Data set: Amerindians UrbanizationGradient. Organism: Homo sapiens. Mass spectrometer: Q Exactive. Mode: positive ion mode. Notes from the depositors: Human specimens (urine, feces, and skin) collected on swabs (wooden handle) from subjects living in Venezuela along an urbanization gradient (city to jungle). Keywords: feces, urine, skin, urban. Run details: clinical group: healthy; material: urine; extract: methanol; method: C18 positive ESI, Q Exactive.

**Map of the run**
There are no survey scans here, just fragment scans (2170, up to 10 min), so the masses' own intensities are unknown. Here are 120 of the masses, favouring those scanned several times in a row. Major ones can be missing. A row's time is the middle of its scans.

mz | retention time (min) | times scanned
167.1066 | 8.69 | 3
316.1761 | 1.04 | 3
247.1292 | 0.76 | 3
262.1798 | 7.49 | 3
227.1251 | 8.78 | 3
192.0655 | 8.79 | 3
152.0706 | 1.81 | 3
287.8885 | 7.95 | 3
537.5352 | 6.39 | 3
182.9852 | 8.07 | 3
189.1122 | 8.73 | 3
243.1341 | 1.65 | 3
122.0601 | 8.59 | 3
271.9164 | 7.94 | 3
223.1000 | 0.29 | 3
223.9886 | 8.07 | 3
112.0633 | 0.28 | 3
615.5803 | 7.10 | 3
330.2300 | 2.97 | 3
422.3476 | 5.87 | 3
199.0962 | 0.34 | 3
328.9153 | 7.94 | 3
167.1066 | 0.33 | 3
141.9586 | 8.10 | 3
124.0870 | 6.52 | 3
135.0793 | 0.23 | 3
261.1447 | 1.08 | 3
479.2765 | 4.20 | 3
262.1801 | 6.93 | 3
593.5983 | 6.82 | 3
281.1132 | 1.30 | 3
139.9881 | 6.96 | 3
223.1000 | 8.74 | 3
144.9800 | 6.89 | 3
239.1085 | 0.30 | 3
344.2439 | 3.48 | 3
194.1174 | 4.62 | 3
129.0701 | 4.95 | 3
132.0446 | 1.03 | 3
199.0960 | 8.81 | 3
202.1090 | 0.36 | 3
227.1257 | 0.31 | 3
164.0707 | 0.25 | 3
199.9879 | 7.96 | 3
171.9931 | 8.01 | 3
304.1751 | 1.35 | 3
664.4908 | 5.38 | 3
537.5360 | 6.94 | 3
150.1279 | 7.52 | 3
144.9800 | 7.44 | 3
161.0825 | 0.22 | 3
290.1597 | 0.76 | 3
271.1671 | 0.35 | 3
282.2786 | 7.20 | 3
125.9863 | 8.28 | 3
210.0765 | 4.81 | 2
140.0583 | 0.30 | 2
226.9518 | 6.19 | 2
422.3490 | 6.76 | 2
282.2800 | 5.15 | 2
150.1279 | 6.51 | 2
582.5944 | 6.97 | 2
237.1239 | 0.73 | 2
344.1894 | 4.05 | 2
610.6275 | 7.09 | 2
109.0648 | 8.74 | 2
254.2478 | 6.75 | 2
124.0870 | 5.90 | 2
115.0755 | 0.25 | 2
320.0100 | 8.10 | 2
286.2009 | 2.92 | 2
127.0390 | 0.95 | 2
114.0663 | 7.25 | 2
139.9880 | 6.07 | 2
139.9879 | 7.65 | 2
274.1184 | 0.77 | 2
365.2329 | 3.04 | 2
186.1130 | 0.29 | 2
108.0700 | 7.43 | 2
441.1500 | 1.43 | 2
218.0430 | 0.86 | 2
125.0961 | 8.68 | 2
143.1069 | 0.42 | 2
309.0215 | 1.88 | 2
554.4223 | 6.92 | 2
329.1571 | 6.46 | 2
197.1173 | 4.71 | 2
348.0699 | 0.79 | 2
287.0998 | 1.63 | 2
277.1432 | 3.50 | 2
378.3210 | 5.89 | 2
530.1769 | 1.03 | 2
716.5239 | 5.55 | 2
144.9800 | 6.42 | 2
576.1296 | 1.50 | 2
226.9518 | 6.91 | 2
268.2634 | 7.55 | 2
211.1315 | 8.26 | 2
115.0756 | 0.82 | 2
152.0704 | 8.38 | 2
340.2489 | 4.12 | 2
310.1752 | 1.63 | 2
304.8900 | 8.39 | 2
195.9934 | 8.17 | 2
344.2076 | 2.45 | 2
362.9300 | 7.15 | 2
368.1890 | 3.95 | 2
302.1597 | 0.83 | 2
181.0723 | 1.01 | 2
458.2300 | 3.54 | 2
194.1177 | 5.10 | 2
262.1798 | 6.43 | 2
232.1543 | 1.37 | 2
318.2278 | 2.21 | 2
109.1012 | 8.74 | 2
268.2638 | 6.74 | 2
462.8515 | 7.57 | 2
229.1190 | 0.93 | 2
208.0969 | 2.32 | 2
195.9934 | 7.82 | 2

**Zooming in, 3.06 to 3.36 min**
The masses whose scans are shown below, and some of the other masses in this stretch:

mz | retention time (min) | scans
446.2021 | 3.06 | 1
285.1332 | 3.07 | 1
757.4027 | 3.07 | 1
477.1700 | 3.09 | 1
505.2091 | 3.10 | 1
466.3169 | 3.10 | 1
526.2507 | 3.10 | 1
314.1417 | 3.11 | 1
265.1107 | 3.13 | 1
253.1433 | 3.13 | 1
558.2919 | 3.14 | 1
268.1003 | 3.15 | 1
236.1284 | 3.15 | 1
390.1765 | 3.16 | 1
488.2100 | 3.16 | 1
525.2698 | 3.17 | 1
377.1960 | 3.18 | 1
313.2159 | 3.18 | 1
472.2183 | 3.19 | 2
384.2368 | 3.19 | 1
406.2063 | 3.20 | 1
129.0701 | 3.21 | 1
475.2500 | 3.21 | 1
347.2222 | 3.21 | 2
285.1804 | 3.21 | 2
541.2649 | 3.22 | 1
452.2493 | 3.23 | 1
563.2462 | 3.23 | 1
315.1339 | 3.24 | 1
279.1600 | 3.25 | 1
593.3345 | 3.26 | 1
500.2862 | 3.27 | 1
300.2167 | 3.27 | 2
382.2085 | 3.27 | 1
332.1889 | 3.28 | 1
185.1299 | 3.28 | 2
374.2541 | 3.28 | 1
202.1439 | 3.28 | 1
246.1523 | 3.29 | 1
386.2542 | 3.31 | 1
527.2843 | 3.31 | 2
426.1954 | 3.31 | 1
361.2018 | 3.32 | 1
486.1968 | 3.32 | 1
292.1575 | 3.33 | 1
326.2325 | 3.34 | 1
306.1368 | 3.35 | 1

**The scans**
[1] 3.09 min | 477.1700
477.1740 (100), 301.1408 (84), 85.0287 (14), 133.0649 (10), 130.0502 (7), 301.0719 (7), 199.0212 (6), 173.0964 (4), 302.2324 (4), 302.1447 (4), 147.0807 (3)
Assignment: C22H30NaO10+; most likely C22H30O10 as [M+Na]+. No structure assigned. Estimated probability 0.93.
Peaks:
477.1740 C22H30NaO10+ (precursor)
301.1408 C16H22NaO4+ (C6H8O6 lost)
199.0212 C6H8NaO6+
173.0964 C12H13O+
147.0807 C10H11O+
133.0649 C9H9O+
85.0287 C4H5O2+

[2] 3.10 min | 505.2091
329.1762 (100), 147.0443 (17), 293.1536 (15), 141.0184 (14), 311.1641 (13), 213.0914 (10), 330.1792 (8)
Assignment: C26H33O10+; most likely C26H32O10 as [M+H]+. No structure assigned. Estimated probability 0.93.
Peaks:
329.1762 C20H25O4+ (C6H8O6 lost)
311.1641 C20H23O3+ (C6H10O7 lost)
293.1536 C20H21O2+
213.0914 C14H13O2+
147.0443 C9H7O2+
141.0184 C6H5O4+

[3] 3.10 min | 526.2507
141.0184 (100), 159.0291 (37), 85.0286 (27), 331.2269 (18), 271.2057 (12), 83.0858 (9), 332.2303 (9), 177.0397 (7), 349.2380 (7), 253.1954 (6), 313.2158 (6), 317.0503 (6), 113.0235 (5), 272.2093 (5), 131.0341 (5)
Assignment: C22H40NO13+; most likely C22H36O13 as [M+NH4]+. No structure assigned. Estimated probability 0.92.
Peaks:
349.2380 C21H33O4+
331.2269 C21H31O3+
313.2158 C21H29O2+
271.2057 C19H27O+
253.1954 C19H25+
177.0397 C6H9O6+
159.0291 C6H7O5+
141.0184 C6H5O4+
131.0341 C5H7O4+
113.0235 C5H5O3+
85.0286 C4H5O2+
83.0858 C6H11+

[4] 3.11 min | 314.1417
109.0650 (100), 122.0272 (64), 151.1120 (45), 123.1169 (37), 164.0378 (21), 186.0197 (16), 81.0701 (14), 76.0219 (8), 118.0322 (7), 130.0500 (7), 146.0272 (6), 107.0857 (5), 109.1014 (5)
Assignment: C15H24NO4S+; most likely C15H23NO4S as [M+H]+. No structure assigned. Estimated probability 0.91. Likely class: Carboxylic acids and derivatives.
Peaks:
164.0378 C5H10NO3S+ (C10H14O lost)
151.1120 C10H15O+ (C5H9NO3S lost)
146.0272 C5H8NO2S+ (C10H16O2 lost)
130.0500 C5H8NO3+ (C10H16OS lost)
123.1169 C9H15+ (C6H9NO4S lost)
122.0272 C3H8NO2S+ (C12H16O2 lost)
118.0322 C4H8NOS+ (C11H16O3 lost)
109.1014 C8H13+
109.0650 C7H9O+
107.0857 C8H11+
81.0701 C6H9+
76.0219 C2H6NS+

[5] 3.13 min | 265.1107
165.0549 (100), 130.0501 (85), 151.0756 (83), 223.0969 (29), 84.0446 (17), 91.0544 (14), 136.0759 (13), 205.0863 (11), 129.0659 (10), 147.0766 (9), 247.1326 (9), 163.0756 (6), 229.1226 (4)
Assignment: Composition C11H21O5S+; not identified further. Another ion of the same compound would help confirm this. Estimated probability 0.91.
Peaks:
165.0549 C9H9O3+
163.0756 C10H11O2+
151.0756 C9H11O2+
91.0544 C7H7+

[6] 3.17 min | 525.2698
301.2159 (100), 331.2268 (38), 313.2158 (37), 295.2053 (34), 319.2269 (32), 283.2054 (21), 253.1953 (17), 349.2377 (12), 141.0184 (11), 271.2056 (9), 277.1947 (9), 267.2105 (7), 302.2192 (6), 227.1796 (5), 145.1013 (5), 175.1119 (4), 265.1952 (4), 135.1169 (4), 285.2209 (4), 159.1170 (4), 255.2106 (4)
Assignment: C27H41O10+; most likely C27H40O10 as [M+H]+. No structure assigned. Estimated probability 0.79. Likely class: Steroids and steroid derivatives.
Ranked candidates for C27H40O10 [M+H]+:
8% CC12CC(=O)C3C(CCC4CC(O)CCC43C)C1CCC2C(=O)COC1OC(C(=O)O)C(O)C(O)C1O
7% CC12CC(=O)C3C(CCC4CC(OC5OC(C(=O)O)C(O)C(O)C5O)CCC43C)C1CCC2C(=O)CO
3% CC12CCC(=O)CC1CCC1C2CCC2(C)C1CCC2(O)C(=O)COC1OC(C(=O)O)C(O)C(O)C1O (in silico)
82% not listed
Peaks:
349.2377 C21H33O4+ (C6H8O6 lost)
331.2268 C21H31O3+ (C6H10O7 lost)
319.2269 C20H31O3+
313.2158 C21H29O2+
301.2159 C20H29O2+
295.2053 C21H27O+
285.2209 C20H29O+
283.2054 C20H27O+
277.1947 C21H25+
271.2056 C19H27O+
267.2105 C20H27+
265.1952 C20H25+
255.2106 C19H27+
253.1953 C19H25+
227.1796 C17H23+
175.1119 C12H15O+
159.1170 C12H15+
145.1013 C11H13+
141.0184 C6H5O4+
135.1169 C10H15+

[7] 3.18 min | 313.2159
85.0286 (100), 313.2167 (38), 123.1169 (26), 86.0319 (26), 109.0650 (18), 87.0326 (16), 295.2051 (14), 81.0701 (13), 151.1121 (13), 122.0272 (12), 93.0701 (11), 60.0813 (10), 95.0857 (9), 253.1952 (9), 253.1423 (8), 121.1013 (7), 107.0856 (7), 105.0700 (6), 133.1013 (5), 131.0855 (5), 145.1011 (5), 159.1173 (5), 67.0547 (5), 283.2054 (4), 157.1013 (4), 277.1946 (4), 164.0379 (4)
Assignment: Best ion formula, uncertain: C21H29O2+. Possibly formed in the source. Estimated probability 0.80.
Peaks:
313.2167 C21H29O2+ (precursor)
295.2051 C21H27O+ (H2O lost)
283.2054 C20H27O+ (CH2O lost)
277.1946 C21H25+ (2 H2O lost)
253.1952 C19H25+ (C2H4O2 lost)
159.1173 C12H15+ (C9H14O2 lost)
157.1013 C12H13+ (C9H16O2 lost)
151.1121 C10H15O+ (C11H14O lost)
145.1011 C11H13+ (C10H16O2 lost)
133.1013 C10H13+ (C11H16O2 lost)
131.0855 C10H11+ (C11H18O2 lost)
123.1169 C9H15+ (C12H14O2 lost)
121.1013 C9H13+ (C12H16O2 lost)
109.0650 C7H9O+
107.0856 C8H11+
105.0700 C8H9+
95.0857 C7H11+
93.0701 C7H9+
85.0286 C4H5O2+
81.0701 C6H9+
67.0547 C5H7+

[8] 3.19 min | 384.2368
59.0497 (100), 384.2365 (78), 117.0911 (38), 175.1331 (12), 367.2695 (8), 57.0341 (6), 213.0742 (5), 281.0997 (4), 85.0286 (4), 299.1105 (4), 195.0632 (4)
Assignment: Best ion formula, uncertain: C20H34NO6+. A better scan would help confirm this. Estimated probability 0.74.
Peaks:
384.2365 C20H34NO6+ (precursor)
175.1331 C9H19O3+
117.0911 C6H13O2+
85.0286 C4H5O2+
59.0497 C3H7O+
57.0341 C3H5O+

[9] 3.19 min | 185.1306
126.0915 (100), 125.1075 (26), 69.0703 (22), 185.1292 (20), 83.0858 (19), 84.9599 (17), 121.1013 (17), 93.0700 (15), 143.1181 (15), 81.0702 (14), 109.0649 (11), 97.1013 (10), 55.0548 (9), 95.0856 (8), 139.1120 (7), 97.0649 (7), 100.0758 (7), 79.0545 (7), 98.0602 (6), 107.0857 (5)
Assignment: Low-mass fragments fit 121.1013 C9H13+, 97.1013 C7H13+, 95.0856 C7H11+, 93.0700 C7H9+, 83.0858 C6H11+, 81.0702 C6H9+, 79.0545 C6H7+, 69.0703 C5H9+, 55.0548 C4H7+. No formula scored well. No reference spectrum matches.

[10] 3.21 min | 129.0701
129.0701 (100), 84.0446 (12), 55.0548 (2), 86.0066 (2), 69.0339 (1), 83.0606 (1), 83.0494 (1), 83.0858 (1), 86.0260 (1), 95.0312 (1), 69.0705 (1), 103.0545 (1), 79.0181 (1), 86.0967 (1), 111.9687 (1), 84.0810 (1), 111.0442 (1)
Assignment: Best ion formula, uncertain: C10H9+.

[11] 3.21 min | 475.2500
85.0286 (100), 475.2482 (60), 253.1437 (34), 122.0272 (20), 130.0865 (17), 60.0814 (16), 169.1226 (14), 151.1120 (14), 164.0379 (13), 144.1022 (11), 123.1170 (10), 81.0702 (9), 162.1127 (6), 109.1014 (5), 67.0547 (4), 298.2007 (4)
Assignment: C22H39N2O7S+; most likely C22H38N2O7S as [M+H]+. No structure assigned. Estimated probability 0.79.
Ranked candidates for C22H38N2O7S [M+H]+:
15% CCCCCC=CC(CC(=O)OC(CC(=O)[O-])C[N+](C)(C)C)SCC(NC(C)=O)C(=O)O (in silico)
85% not listed
Peaks:
475.2482 C22H39N2O7S+ (precursor)
298.2007 C16H28NO4+ (C6H11NO3S lost)
253.1437 C14H21O4+
169.1226 C10H17O2+
164.0379 C5H10NO3S+
162.1127 C7H16NO3+
151.1120 C10H15O+
144.1022 C7H14NO2+
130.0865 C6H12NO2+
123.1170 C9H15+
122.0272 C3H8NO2S+
109.1014 C8H13+
85.0286 C4H5O2+
81.0702 C6H9+
67.0547 C5H7+
60.0814 C3H10N+

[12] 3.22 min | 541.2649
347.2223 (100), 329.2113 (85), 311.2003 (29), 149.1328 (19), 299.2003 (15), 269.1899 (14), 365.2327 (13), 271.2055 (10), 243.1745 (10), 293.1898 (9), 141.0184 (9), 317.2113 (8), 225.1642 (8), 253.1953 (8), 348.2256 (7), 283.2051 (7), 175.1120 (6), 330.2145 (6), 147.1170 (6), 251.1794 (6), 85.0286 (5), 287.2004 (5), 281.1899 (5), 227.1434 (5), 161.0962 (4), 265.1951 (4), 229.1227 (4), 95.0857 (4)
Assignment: [M+H]+ of C27H40O11; a weak lead is CC12CCC(OC3OC(C(=O)O)C(O)C(O)C3O)CC1CCC1C2C(=O)CC2(C)C1CCC2(O)C(=O)CO or something close to it. Estimated probability 0.52. Likely class: Steroids and steroid derivatives.
Ranked candidates for C27H40O11 [M+H]+:
33% CC12CCC(OC3OC(C(=O)O)C(O)C(O)C3O)CC1CCC1C2C(=O)CC2(C)C1CCC2(O)C(=O)CO
23% CC12CCC(O)CC1CCC1C2C(=O)CC2(C)C1CCC2(O)C(=O)COC1OC(C(=O)O)C(O)C(O)C1O
44% not listed
Peaks:
365.2327 C21H33O5+ (C6H8O6 lost)
347.2223 C21H31O4+ (C6H10O7 lost)
329.2113 C21H29O3+
317.2113 C20H29O3+
311.2003 C21H27O2+
299.2003 C20H27O2+
293.1898 C21H25O+
287.2004 C19H27O2+
283.2051 C20H27O+
281.1899 C20H25O+
271.2055 C19H27O+
269.1899 C19H25O+
265.1951 C20H25+
253.1953 C19H25+
251.1794 C19H23+
243.1745 C17H23O+
229.1227 C15H17O2+
227.1434 C16H19O+
225.1642 C17H21+
175.1120 C12H15O+
161.0962 C11H13O+
149.1328 C11H17+
147.1170 C11H15+
141.0184 C6H5O4+
95.0857 C7H11+
85.0286 C4H5O2+

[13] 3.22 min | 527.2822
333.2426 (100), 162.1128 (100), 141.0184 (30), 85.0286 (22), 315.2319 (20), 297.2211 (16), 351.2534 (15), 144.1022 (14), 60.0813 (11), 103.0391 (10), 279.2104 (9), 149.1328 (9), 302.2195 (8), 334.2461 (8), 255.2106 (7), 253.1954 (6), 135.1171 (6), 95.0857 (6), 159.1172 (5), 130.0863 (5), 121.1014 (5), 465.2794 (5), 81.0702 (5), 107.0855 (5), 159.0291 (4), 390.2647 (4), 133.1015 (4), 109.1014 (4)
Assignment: C27H43O10+; most likely C27H42O10 as [M+H]+. No structure assigned. A better scan would help confirm this. Estimated probability 0.73.
Peaks:
351.2534 C21H35O4+ (C6H8O6 lost)
333.2426 C21H33O3+ (C6H10O7 lost)
315.2319 C21H31O2+
297.2211 C21H29O+
279.2104 C21H27+
255.2106 C19H27+
253.1954 C19H25+
159.1172 C12H15+
159.0291 C6H7O5+
149.1328 C11H17+
141.0184 C6H5O4+
135.1171 C10H15+
133.1015 C10H13+
121.1014 C9H13+
109.1014 C8H13+
107.0855 C8H11+
103.0391 C4H7O3+
95.0857 C7H11+
85.0286 C4H5O2+
81.0702 C6H9+

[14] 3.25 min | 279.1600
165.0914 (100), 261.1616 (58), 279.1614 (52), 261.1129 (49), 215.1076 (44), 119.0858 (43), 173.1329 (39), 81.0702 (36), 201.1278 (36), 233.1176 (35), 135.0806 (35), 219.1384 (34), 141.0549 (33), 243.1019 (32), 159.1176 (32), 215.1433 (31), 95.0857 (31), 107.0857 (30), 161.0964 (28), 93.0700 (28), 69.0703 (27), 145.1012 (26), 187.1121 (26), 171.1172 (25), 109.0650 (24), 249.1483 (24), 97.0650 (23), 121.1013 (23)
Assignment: Losses from the precursor: C2H6O to 233.1176, C2H4O2 to 219.1384, CH2O2 + H2O to 215.1433. Low-mass fragments fit 173.1329 C13H17+, 171.1172 C13H15+, 159.1176 C12H15+, 145.1012 C11H13+, 141.0549 C7H9O3+, 121.1013 C9H13+, 119.0858 C9H11+, 109.0650 C7H9O+, 107.0857 C8H11+, 97.0650 C6H9O+, 95.0857 C7H11+, 93.0700 C7H9+, 81.0702 C6H9+, 69.0703 C5H9+. No formula scored well. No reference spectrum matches.

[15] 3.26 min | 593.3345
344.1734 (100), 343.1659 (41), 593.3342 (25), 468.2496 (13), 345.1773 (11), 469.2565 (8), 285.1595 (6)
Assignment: C33H45N4O6+; most likely C33H44N4O6 as [M+H]+. No structure assigned. Estimated probability 0.74. Likely class: Tetrapyrroles and derivatives.
Ranked candidates for C33H44N4O6 [M+H]+:
16% CCC1=C(C)C(Cc2[nH]c(C=C3N=C(CC4NC(=O)C(C)C4CC)C(C)=C3CCC(=O)O)c(CCC(=O)O)c2C)NC1=O (in silico)
84% not listed
Peaks:
593.3342 C33H45N4O6+ (precursor)
468.2496 C26H34N3O5+ (C7H11NO lost)
344.1734 C19H24N2O4+•
343.1659 C19H23N2O4+
285.1595 C17H21N2O2+

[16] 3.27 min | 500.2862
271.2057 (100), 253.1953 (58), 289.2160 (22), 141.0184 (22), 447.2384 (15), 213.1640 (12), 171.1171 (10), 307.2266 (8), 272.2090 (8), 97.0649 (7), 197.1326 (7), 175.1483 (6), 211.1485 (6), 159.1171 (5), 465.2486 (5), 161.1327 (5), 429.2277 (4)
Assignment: [M+NH4]+ of C25H38O9; a weak lead is 11-beta-hydroxyandrosterone-3-glucuronide, CC12CC(O)C3C(CCC4CC(OC5OC(C(=O)O)C(O)C(O)C5O)CCC43C)C1CCC2=O or something close to it. Estimated probability 0.51. Likely class: Steroids and steroid derivatives.
Ranked candidates for C25H38O9 [M+NH4]+:
41% 11-beta-hydroxyandrosterone-3-glucuronide, CC12CC(O)C3C(CCC4CC(OC5OC(C(=O)O)C(O)C(O)C5O)CCC43C)C1CCC2=O
7% CC12CCC3C(CCC4CC(OC5OC(C(=O)O)C(O)C(O)C5O)CC(O)C43C)C1CCC2=O
52% not listed
Peaks:
465.2486 C25H37O8+ (H2O + NH3 lost)
447.2384 C25H35O7+ (2 H2O + NH3 lost)
429.2277 C25H33O6+
307.2266 C19H31O3+ (C6H11NO6 lost)
289.2160 C19H29O2+
271.2057 C19H27O+
253.1953 C19H25+
213.1640 C16H21+
211.1485 C16H19+
197.1326 C15H17+
175.1483 C13H19+
171.1171 C13H15+
161.1327 C12H17+
159.1171 C12H15+
141.0184 C6H5O4+
97.0649 C6H9O+

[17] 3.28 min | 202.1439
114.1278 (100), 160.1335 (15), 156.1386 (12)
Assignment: [M+H]+ of C10H19NO3, probably N-Acetylaminooctanoic acid, CCCCCCC(NC(C)=O)C(=O)O. Estimated probability 0.73. Likely class: Carboxylic acids and derivatives.
Ranked candidates for C10H19NO3 [M+H]+:
73% N-Acetylaminooctanoic acid, CCCCCCC(NC(C)=O)C(=O)O
27% not listed
Peaks:
160.1335 C8H18NO2+ (C2H2O lost)
156.1386 C9H18NO+ (CH2O2 lost)
114.1278 C7H16N+ (C3H4O3 lost)

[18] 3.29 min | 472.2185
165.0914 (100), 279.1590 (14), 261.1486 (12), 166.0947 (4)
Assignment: [M+NH4]+ of C22H30O10; probably alpha-CEHC glucuronide, Cc1c(C)c2c(c(C)c1OC1OC(C(=O)O)C(O)C(O)C1O)CCC(C)(CCC(=O)O)O2 or a near isomer. Estimated probability 0.86. Likely class: Organooxygen compounds.
Ranked candidates for C22H30O10 [M+NH4]+:
36% alpha-CEHC glucuronide, Cc1c(C)c2c(c(C)c1OC1OC(C(=O)O)C(O)C(O)C1O)CCC(C)(CCC(=O)O)O2
64% not listed
Peaks:
279.1590 C16H23O4+ (C6H11NO6 lost)
261.1486 C16H21O3+
165.0914 C10H13O2+

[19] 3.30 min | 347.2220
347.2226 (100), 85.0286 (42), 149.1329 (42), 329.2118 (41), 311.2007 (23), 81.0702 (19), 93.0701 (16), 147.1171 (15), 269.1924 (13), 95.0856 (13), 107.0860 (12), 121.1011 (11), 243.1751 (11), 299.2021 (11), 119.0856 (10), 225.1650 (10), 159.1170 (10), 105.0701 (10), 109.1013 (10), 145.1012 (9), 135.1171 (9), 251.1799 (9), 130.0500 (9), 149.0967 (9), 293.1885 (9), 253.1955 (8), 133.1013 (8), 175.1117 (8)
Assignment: C21H31O4+; most likely C21H30O4 as [M+H]+. No structure assigned. Estimated probability 0.70. Likely class: Steroids and steroid derivatives.
Ranked candidates:
19% Tetrahydrocortisone, CC12CCC(O)CC1CCC1C2C(=O)CC2(C)C1CCC2(O)C(=O)CO as [M+H-H2O]+
9% CC12CCCC=C1CCC1C2C(=O)CC2(C)C1CCC2(O)C(=O)CO as [M+H]+
6% 21-hydroxy-5beta-pregnane-3,11,20-trione, CC12CC(=O)C3C(CCC4CC(=O)CCC43C)C1CCC2C(=O)CO as [M+H]+
66% not listed
Peaks:
347.2226 C21H31O4+ (precursor)
329.2118 C21H29O3+ (H2O lost)
311.2007 C21H27O2+ (2 H2O lost)
299.2021 C20H27O2+ (CH4O2 lost)
253.1955 C19H25+ (C2H6O4 lost)
251.1799 C19H23+
243.1751 C17H23O+ (C4H8O3 lost)
225.1650 C17H21+ (C4H10O4 lost)
175.1117 C12H15O+ (C9H16O3 lost)
159.1170 C12H15+ (C9H16O4 lost)
149.1329 C11H17+ (C10H14O4 lost)
149.0967 C10H13O+ (C11H18O3 lost)
147.1171 C11H15+
145.1012 C11H13+
135.1171 C10H15+
133.1013 C10H13+
121.1011 C9H13+
119.0856 C9H11+
109.1013 C8H13+
107.0860 C8H11+
105.0701 C8H9+
95.0856 C7H11+
93.0701 C7H9+
85.0286 C4H5O2+
81.0702 C6H9+

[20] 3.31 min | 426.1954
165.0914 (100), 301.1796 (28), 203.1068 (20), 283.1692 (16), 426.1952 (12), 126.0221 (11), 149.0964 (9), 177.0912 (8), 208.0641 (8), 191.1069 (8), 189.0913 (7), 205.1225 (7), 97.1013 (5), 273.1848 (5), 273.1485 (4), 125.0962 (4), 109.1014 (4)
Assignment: C21H32NO6S+; most likely C21H31NO6S as [M+H]+. No structure assigned. Estimated probability 0.83.
Peaks:
426.1952 C21H32NO6S+ (precursor)
301.1796 C19H25O3+ (C2H7NO3S lost)
283.1692 C19H23O2+
273.1848 C18H25O2+ (C3H7NO4S lost)
273.1485 C17H21O3+ (C4H11NO3S lost)
208.0641 C7H14NO4S+
205.1225 C13H17O2+
203.1068 C13H15O2+
191.1069 C12H15O2+
189.0913 C12H13O2+
177.0912 C11H13O2+
165.0914 C10H13O2+
149.0964 C10H13O+
126.0221 C2H8NO3S+
125.0962 C8H13O+
109.1014 C8H13+
97.1013 C7H13+

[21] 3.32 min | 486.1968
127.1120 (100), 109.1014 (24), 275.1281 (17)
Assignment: Candidate ion formulas, none certain: C22H32NO11+, score 0.69; C20H33NNaO11+, score 0.13. If right, neutral C22H28O11, [M+NH4]+. Assuming C22H32NO11+: assigned ions: 275.1281 C16H19O4+, 127.1120 C8H15O+, 109.1014 C8H13+. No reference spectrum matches.

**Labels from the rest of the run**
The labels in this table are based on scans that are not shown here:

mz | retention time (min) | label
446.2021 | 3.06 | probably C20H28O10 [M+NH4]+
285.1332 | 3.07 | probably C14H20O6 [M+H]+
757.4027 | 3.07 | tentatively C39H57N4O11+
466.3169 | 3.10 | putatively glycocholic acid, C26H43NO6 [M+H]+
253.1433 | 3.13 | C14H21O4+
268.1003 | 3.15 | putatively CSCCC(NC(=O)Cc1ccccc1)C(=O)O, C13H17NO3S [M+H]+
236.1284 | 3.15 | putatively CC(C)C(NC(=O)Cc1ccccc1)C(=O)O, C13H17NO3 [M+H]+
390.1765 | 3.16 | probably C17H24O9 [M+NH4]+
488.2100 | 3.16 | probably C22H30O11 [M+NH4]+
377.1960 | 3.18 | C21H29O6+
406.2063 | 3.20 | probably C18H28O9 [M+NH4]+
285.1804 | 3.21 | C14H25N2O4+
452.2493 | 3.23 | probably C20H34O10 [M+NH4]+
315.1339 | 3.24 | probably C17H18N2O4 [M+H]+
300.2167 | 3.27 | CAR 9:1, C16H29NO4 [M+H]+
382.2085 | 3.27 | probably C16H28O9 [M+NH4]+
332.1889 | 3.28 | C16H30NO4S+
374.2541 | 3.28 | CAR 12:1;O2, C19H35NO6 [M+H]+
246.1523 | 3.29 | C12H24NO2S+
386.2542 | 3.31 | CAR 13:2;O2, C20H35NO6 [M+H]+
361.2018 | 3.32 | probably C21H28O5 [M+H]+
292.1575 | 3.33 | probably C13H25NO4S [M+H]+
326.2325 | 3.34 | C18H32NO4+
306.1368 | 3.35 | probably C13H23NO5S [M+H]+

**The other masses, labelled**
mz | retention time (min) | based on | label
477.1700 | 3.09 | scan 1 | probably C22H30O10 [M+Na]+
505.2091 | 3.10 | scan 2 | probably C26H32O10 [M+H]+
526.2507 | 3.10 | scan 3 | probably C22H36O13 [M+NH4]+
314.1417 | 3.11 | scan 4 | probably C15H23NO4S [M+H]+
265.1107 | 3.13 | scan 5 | probably C11H21O5S+
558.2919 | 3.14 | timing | probably [M+NH4]+ of the molecule that gives 541.2649 (C27H40O11)
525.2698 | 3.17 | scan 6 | probably C27H40O10 [M+H]+
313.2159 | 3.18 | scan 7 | tentatively C21H29O2+
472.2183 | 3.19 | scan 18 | likely alpha-CEHC glucuronide or an isomer, C22H30O10 [M+NH4]+
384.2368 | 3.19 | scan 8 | tentatively C20H34NO6+
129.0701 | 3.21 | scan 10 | tentatively C10H9+
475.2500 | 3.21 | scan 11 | probably C22H38N2O7S [M+H]+
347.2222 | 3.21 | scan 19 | probably C21H30O4 [M+H]+
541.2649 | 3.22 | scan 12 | tentatively CC12CCC(OC3OC(C(=O)O)C(O)C(O)C3O)CC1CCC1C2C(=O)CC2(C)C1CCC2(O)C(=O)CO or an isomer, C27H40O11 [M+H]+
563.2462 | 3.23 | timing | probably [M+Na]+ of the molecule that gives 541.2649 (C27H40O11)
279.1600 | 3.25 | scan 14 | no label
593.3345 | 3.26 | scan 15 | probably C33H44N4O6 [M+H]+
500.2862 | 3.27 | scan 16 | tentatively 11-beta-hydroxyandrosterone-3-glucuronide or an isomer, C25H38O9 [M+NH4]+
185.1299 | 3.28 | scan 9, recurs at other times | no label (perhaps background, or a peak's tail)
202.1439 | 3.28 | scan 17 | likely N-Acetylaminooctanoic acid, C10H19NO3 [M+H]+
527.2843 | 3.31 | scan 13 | probably C27H42O10 [M+H]+
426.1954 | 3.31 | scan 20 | probably C21H31NO6S [M+H]+
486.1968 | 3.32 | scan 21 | no label

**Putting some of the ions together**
- At 3.22 min, 3 masses probably come from one molecule, tentatively CC12CCC(OC3OC(C(=O)O)C(O)C(O)C3O)CC1CCC1C2C(=O)CC2(C)C1CCC2(O)C(=O)CO or an isomer (C27H40O11): 541.2649 [M+H]+, 563.2462 [M+Na]+ and 558.2919 [M+NH4]+.